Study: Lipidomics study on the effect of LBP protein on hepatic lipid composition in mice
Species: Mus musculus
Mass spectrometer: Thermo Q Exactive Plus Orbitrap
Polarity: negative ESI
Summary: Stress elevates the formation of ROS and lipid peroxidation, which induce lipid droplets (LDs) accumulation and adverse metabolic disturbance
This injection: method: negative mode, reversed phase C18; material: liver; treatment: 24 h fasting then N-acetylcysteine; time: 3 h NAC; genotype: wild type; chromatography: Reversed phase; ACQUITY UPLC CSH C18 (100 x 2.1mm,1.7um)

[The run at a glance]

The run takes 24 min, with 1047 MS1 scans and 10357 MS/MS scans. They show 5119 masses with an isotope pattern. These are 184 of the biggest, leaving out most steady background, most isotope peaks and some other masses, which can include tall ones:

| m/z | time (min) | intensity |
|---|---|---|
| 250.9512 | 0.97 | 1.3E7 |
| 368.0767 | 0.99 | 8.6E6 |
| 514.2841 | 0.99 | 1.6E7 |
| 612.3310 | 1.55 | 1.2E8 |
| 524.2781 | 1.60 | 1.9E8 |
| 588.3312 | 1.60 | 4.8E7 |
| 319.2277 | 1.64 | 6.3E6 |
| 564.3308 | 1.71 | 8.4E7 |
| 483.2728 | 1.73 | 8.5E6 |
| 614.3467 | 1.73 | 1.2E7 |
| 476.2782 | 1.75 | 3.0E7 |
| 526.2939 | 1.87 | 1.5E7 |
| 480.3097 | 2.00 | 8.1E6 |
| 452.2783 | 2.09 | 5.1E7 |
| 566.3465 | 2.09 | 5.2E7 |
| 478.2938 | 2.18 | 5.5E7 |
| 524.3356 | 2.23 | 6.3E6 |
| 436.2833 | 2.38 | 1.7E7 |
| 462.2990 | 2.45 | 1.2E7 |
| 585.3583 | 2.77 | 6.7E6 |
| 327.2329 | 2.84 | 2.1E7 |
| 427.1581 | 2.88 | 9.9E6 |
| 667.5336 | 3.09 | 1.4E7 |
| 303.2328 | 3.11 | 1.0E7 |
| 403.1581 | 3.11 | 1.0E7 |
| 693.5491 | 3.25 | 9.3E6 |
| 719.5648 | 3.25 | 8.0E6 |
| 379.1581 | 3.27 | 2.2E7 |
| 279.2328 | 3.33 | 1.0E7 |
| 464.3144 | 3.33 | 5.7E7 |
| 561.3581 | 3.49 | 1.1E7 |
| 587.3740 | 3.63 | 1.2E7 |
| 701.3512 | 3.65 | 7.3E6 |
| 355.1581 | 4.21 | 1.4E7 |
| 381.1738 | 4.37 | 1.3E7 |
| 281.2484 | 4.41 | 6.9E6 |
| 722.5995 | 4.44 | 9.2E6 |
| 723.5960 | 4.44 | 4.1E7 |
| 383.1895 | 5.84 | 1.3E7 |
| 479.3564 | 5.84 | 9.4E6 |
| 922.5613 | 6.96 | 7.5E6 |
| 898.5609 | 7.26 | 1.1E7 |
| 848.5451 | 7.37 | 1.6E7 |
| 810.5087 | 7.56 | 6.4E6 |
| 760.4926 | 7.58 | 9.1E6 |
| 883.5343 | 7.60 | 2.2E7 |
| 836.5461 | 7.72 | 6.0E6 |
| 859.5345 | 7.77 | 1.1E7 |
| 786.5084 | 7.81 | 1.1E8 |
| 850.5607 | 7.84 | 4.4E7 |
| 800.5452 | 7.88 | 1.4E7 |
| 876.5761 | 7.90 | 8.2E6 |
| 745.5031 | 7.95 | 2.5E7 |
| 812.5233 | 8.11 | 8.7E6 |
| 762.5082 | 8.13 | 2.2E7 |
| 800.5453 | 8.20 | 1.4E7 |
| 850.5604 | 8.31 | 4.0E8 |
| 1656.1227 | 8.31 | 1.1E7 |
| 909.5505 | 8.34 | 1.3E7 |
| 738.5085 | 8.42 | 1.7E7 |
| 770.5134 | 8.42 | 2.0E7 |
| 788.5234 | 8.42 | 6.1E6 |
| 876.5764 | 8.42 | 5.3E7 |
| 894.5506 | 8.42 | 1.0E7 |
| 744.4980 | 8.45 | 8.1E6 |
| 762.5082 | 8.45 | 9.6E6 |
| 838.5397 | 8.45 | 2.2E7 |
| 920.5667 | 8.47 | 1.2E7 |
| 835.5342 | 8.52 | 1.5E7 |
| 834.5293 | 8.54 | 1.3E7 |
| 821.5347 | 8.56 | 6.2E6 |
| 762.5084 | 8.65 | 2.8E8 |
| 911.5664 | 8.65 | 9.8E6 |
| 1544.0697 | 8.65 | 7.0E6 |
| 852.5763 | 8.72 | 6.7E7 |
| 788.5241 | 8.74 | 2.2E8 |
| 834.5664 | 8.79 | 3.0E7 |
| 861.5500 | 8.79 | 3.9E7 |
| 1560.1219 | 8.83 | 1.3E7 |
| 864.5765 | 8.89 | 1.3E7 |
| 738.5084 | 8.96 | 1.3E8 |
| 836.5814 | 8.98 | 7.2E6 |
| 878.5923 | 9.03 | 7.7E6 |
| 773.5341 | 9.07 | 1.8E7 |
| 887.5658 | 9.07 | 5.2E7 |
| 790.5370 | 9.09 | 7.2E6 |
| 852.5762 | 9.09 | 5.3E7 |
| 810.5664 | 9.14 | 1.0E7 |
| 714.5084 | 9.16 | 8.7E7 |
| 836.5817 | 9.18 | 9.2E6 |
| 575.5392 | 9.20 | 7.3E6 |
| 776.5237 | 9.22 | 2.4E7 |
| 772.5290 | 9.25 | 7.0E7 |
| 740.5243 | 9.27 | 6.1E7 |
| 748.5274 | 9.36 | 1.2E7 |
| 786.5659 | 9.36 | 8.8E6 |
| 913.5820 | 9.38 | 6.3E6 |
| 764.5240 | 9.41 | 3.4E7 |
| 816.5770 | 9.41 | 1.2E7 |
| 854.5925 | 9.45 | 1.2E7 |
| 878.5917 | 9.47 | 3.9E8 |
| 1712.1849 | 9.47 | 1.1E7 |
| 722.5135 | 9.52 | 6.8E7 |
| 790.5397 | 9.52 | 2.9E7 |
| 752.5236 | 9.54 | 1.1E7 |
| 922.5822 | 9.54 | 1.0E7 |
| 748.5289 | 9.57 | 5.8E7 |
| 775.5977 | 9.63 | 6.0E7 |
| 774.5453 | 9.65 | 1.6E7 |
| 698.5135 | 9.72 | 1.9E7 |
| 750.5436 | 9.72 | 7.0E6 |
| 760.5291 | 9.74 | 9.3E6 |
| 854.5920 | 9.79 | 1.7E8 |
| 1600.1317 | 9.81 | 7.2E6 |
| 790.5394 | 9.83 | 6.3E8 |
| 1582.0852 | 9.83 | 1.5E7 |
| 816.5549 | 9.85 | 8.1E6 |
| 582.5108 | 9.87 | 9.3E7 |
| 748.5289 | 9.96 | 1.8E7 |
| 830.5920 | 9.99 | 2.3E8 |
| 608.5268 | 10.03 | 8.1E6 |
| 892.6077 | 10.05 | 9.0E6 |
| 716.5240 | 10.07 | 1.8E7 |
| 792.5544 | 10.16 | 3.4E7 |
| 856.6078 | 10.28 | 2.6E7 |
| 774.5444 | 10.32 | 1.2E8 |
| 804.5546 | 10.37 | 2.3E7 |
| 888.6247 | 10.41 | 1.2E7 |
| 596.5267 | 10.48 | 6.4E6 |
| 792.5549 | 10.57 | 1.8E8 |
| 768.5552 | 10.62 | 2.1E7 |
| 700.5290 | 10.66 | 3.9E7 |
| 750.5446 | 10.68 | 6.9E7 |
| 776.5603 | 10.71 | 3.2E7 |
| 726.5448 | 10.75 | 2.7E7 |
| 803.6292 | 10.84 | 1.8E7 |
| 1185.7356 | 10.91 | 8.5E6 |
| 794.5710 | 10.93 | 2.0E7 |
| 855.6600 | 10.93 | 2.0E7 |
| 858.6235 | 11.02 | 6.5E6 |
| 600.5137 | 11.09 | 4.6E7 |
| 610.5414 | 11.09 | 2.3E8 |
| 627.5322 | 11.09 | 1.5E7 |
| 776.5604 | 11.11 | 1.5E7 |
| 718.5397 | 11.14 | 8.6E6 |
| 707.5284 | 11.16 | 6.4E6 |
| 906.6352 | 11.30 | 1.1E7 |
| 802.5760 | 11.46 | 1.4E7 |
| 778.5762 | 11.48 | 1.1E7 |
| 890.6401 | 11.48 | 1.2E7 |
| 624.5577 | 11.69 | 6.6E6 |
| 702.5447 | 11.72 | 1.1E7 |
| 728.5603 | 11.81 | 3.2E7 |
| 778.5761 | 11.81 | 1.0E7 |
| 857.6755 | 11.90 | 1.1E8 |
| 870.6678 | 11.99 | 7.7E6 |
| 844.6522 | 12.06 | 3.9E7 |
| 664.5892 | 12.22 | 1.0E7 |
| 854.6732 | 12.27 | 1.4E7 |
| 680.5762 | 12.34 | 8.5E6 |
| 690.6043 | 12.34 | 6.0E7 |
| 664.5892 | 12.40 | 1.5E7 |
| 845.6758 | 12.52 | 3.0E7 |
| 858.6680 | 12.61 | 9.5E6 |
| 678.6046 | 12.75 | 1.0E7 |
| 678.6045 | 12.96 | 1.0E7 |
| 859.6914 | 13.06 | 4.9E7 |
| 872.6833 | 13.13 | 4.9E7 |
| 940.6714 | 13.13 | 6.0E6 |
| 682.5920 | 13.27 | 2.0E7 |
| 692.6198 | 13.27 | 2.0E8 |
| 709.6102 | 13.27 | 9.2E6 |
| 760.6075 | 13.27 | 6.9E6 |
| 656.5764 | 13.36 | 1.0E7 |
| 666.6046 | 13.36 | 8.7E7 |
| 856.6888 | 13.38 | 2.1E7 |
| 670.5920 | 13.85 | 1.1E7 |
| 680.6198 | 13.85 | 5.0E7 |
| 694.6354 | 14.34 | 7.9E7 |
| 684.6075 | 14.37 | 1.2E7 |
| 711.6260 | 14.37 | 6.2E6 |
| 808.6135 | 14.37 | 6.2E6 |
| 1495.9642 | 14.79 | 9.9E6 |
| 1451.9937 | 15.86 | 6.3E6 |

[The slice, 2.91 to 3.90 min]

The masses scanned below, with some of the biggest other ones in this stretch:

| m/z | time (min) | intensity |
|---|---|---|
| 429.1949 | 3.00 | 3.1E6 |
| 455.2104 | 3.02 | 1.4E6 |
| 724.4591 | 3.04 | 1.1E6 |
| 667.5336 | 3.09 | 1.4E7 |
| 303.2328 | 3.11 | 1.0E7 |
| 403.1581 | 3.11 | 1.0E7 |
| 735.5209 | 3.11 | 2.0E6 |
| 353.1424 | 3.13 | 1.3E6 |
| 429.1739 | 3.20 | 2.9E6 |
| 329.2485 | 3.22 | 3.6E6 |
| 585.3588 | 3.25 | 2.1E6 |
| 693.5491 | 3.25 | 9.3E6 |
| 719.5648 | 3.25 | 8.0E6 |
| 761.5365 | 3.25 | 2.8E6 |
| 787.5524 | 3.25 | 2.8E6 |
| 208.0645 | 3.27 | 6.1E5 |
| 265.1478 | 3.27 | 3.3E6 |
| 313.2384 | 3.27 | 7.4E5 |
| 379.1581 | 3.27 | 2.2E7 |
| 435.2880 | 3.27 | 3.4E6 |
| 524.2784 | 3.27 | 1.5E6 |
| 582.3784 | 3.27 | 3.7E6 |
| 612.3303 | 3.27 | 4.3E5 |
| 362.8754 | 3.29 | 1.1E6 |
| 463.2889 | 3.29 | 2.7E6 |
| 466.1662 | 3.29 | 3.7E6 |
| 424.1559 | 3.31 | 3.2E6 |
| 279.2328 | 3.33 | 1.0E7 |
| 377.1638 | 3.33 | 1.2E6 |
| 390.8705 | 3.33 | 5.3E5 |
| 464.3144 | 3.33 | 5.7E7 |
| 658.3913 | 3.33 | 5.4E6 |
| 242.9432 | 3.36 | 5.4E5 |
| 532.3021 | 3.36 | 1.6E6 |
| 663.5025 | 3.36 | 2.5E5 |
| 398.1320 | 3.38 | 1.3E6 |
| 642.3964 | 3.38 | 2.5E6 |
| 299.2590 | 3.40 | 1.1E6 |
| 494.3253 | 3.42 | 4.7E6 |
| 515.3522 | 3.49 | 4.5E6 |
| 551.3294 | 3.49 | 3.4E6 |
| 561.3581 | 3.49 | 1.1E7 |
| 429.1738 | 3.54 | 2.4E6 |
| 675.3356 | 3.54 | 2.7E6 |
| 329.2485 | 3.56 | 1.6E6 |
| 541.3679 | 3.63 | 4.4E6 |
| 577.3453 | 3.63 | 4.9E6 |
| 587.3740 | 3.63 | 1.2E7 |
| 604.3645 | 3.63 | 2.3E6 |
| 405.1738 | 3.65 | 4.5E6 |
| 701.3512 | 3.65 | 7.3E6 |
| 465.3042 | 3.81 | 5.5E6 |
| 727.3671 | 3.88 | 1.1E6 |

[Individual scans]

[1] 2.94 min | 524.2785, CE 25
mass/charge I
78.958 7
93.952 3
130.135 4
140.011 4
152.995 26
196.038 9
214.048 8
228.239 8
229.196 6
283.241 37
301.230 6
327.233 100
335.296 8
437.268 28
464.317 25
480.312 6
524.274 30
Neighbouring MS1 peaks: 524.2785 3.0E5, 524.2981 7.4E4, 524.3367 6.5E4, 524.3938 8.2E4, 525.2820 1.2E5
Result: Level 3: LPE 22:6 | C27H44NO7P | [M-H]-.

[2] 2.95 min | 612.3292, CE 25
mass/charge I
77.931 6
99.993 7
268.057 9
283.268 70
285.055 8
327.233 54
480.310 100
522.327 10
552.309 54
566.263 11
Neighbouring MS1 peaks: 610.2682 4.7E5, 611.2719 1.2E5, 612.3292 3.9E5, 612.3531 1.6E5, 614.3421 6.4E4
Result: Fragments are those of a lysophosphatidylcholine. Mass fits LPC 22:6, C30H50NO7P, as [M+HCOO]-.

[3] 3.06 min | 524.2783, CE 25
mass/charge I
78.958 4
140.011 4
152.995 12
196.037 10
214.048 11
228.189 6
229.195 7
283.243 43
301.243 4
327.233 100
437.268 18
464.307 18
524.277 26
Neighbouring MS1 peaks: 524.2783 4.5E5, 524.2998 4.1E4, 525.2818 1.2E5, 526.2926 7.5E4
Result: lysophosphatidylethanolamine; LPE 22:6; C27H44NO7P; [M-H]-. Double-bond position and branching are not determined.

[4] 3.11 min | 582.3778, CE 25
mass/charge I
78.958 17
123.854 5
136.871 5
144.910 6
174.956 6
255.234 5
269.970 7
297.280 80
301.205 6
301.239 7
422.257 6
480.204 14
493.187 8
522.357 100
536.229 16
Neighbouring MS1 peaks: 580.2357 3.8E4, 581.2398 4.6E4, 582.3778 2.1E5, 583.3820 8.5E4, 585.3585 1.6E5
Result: Level 3: LPC 19:0 | C27H56NO7P | [M+HCOO]-.

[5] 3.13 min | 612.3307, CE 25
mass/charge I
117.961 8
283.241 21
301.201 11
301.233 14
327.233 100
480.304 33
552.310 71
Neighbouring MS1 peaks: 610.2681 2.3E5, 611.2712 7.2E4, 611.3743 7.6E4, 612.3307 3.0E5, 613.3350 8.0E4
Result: Lipid: LPC 22:6 (C30H50NO7P, [M+HCOO]-).

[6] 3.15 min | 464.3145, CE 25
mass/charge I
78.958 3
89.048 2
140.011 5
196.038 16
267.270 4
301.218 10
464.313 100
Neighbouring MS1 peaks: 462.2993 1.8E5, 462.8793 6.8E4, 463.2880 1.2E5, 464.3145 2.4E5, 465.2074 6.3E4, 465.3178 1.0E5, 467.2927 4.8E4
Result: The ion is C23H47NO6P-. Class: Glycerophospholipids.

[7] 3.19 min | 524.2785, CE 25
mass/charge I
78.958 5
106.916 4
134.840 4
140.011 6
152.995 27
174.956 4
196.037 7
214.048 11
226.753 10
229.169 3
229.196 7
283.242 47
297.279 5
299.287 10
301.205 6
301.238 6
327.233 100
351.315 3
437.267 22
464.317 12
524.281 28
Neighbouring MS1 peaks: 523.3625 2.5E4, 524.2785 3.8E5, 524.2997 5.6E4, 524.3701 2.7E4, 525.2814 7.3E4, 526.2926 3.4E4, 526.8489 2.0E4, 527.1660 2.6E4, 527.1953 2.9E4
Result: Lipid: LPE 22:6 (C27H44NO7P, [M-H]-).

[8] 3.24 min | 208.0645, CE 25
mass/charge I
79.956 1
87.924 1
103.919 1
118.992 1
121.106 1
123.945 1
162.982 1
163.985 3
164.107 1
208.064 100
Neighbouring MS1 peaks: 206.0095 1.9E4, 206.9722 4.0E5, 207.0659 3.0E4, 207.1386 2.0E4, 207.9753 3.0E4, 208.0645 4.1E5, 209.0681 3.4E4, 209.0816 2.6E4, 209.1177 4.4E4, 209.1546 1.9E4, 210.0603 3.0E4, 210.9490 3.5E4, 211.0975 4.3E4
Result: Tentative composition C7H14NO4S-. The call may need more than this one scan.

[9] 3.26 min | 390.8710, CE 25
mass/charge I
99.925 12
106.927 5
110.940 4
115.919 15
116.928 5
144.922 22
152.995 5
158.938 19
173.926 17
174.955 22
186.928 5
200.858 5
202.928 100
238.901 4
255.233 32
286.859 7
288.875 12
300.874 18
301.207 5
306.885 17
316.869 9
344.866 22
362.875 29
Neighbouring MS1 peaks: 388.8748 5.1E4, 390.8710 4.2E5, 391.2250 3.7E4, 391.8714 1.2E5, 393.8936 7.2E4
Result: Likely inorganic or metal-containing ion.

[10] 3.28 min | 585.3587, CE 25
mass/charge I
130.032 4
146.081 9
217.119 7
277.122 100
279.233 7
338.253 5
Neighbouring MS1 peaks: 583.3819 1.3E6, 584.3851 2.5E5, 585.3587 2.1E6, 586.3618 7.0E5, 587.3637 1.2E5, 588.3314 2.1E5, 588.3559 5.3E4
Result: Tentative composition C30H53N2O7S-.

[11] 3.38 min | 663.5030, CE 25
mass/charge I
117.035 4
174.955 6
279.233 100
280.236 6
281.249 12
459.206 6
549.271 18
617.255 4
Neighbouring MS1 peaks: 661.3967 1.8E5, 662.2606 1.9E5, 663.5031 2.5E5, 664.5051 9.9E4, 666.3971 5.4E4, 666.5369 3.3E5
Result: Candidate ion formulas, none certain: C40H71O5S- 0.09.

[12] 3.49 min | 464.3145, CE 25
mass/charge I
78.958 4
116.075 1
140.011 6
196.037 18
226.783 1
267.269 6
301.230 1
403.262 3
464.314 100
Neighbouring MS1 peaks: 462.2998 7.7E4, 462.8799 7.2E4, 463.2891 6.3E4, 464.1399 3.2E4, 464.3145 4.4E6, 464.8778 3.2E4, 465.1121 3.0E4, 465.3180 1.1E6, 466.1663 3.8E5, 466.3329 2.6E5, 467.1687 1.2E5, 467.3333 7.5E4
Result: The ion is C23H47NO6P-. Class: Glycerophospholipids.

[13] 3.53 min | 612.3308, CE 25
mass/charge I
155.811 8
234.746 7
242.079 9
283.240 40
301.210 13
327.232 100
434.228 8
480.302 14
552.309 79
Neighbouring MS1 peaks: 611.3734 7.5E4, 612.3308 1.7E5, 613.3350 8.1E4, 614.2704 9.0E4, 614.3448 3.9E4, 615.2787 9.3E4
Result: Level 3: LPC 22:6 | C30H50NO7P | [M+HCOO]-.

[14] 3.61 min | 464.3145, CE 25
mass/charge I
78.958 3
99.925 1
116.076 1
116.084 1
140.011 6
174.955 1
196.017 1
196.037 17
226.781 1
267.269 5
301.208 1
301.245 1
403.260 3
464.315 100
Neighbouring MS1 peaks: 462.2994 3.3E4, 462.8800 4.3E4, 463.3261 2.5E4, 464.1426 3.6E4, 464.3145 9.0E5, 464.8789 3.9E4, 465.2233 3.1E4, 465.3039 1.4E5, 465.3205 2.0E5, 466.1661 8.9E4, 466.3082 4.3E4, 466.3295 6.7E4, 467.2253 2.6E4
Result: The ion is C23H47NO6P-. Class: Glycerophospholipids.

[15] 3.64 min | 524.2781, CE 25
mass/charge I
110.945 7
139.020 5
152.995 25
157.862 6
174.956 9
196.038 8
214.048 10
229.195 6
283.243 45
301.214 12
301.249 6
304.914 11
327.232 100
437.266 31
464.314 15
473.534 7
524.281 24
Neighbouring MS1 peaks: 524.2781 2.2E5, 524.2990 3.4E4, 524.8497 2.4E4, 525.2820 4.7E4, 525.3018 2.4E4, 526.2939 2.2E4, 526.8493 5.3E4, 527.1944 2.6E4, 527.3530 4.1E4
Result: Lipid: LPE 22:6 (C27H44NO7P, [M-H]-).

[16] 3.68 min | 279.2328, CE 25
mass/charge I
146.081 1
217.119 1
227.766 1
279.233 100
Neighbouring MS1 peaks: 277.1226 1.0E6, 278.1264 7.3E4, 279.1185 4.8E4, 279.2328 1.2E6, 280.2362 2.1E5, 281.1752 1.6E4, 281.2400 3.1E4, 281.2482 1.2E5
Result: Tentative composition C18H31O2-.

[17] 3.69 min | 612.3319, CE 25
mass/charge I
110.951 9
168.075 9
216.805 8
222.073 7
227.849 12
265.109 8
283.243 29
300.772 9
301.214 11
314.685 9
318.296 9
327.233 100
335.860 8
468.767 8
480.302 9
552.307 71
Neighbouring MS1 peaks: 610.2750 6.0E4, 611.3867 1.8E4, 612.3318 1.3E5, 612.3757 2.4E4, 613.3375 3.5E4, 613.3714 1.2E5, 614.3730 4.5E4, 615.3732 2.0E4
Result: Level 3: LPC 22:6 | C30H50NO7P | [M+HCOO]-.

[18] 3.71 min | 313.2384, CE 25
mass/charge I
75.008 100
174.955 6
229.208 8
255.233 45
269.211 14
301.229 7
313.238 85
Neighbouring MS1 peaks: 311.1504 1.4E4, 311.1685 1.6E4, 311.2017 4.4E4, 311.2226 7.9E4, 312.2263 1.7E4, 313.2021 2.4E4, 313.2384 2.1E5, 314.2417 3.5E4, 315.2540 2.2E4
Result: C18H33O4-; most likely C18H34O4 as [M-H]-. No structure assigned.

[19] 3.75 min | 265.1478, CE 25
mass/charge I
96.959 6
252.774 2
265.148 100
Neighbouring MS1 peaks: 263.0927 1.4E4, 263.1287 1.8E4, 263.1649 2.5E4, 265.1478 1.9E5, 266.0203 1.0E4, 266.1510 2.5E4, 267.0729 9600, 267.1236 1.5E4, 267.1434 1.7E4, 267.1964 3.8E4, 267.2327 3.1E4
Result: The ion is C12H25O4S-. This scan alone may not settle the call.

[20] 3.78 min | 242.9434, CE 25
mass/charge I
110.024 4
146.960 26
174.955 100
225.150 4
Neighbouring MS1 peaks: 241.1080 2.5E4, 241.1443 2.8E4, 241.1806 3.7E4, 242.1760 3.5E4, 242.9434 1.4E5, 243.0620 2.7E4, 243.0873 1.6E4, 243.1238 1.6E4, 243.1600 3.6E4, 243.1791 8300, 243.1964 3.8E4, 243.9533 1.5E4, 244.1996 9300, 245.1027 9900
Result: Likely inorganic or metal-containing ion. This scan alone may not settle the call.

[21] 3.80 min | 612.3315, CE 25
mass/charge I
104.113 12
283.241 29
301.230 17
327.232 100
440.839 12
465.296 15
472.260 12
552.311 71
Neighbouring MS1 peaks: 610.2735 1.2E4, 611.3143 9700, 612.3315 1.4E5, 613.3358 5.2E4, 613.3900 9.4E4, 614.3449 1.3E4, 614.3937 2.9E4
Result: Fragments are those of a lysophosphatidylcholine. Mass fits LPC 22:6, C30H50NO7P, as [M+HCOO]-. Double-bond position and branching are not determined.

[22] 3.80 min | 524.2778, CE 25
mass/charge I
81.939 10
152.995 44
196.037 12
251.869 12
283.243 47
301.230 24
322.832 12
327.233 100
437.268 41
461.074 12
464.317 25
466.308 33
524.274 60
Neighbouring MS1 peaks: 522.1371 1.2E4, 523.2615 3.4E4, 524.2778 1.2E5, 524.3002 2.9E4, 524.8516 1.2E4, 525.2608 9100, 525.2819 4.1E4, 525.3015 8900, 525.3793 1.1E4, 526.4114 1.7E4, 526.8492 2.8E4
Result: [M-H]- of LPE 22:6, C27H44NO7P (rule-based lipid annotation).

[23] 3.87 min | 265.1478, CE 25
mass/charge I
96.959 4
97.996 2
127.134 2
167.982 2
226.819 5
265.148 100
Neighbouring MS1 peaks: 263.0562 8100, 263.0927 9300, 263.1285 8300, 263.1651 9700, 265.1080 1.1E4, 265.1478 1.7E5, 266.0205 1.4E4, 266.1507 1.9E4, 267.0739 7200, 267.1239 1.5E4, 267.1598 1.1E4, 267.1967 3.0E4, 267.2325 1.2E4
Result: The ion is C12H25O4S-. This scan alone may not settle the call.

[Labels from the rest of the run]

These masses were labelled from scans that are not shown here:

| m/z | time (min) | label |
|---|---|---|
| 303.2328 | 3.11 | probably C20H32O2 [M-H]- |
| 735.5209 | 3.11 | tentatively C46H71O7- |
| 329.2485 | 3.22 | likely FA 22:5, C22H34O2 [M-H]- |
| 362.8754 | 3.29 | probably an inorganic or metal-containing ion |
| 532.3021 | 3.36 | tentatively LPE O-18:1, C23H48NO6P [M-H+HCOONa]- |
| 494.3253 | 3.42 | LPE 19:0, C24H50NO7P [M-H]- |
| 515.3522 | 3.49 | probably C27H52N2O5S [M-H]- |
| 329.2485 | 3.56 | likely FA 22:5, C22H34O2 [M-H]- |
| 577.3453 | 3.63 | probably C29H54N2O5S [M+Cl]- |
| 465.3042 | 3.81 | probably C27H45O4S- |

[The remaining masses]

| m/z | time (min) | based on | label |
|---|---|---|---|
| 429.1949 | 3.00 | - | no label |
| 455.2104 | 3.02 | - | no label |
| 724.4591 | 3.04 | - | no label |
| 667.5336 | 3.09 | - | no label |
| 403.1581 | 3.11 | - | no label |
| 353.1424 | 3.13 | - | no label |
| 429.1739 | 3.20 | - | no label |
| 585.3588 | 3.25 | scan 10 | tentatively C30H53N2O7S- |
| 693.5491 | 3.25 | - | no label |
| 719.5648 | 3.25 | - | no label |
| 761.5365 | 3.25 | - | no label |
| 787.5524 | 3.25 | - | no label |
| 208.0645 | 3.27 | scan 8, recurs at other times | tentatively C7H14NO4S- (perhaps background, or a peak's tail) |
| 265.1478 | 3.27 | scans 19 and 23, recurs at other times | probably C12H25O4S- (perhaps background, or a peak's tail) |
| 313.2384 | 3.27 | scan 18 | probably C18H34O4 [M-H]- |
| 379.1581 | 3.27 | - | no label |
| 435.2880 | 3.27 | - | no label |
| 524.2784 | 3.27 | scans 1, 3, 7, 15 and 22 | LPE 22:6, C27H44NO7P [M-H]- |
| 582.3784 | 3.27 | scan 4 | LPC 19:0, C27H56NO7P [M+HCOO]- |
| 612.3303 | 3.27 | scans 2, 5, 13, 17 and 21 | LPC 22:6, C30H50NO7P [M+HCOO]- |
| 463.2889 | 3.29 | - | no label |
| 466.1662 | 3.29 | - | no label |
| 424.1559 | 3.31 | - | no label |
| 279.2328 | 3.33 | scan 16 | tentatively C18H31O2- |
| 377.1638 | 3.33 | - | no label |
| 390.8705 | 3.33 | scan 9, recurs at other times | probably an inorganic or metal-containing ion (perhaps background, or a peak's tail) |
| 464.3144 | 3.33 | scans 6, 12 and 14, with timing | probably [M-H]- of the molecule that gives 532.3021 (tentatively LPE O-18:1) |
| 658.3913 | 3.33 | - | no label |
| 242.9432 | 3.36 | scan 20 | probably an inorganic or metal-containing ion |
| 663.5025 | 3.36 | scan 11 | no label |
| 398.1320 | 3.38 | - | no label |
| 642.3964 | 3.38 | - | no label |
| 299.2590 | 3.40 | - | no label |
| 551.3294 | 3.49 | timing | probably [M+Cl]- of the molecule that gives 515.3522 (C27H52N2O5S) |
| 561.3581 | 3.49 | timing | probably [M+HCOO]- of the molecule that gives 515.3522 (C27H52N2O5S) |
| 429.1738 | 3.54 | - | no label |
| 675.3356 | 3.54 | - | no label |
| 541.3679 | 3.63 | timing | probably [M-H]- of the molecule that gives 577.3453 (C29H54N2O5S) |
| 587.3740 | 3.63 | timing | probably [M+HCOO]- of the molecule that gives 577.3453 (C29H54N2O5S) |
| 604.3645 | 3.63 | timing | probably [M+NO3]- of the molecule that gives 577.3453 (C29H54N2O5S) |
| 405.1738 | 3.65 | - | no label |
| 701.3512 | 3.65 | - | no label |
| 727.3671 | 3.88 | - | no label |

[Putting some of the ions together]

- At 3.36 min, 2 masses probably come from one molecule, tentatively LPE O-18:1 (C23H48NO6P): 532.3021 [M-H+HCOONa]- and 464.3144 [M-H]-.
- At 3.49 min, 3 masses probably come from one molecule, C27H52N2O5S: 515.3522 [M-H]-, 561.3581 [M+HCOO]- and 551.3294 [M+Cl]-.
- At 3.63 min, 4 masses probably come from one molecule, C29H54N2O5S: 577.3453 [M+Cl]-, 541.3679 [M-H]-, 587.3740 [M+HCOO]- and 604.3645 [M+NO3]-.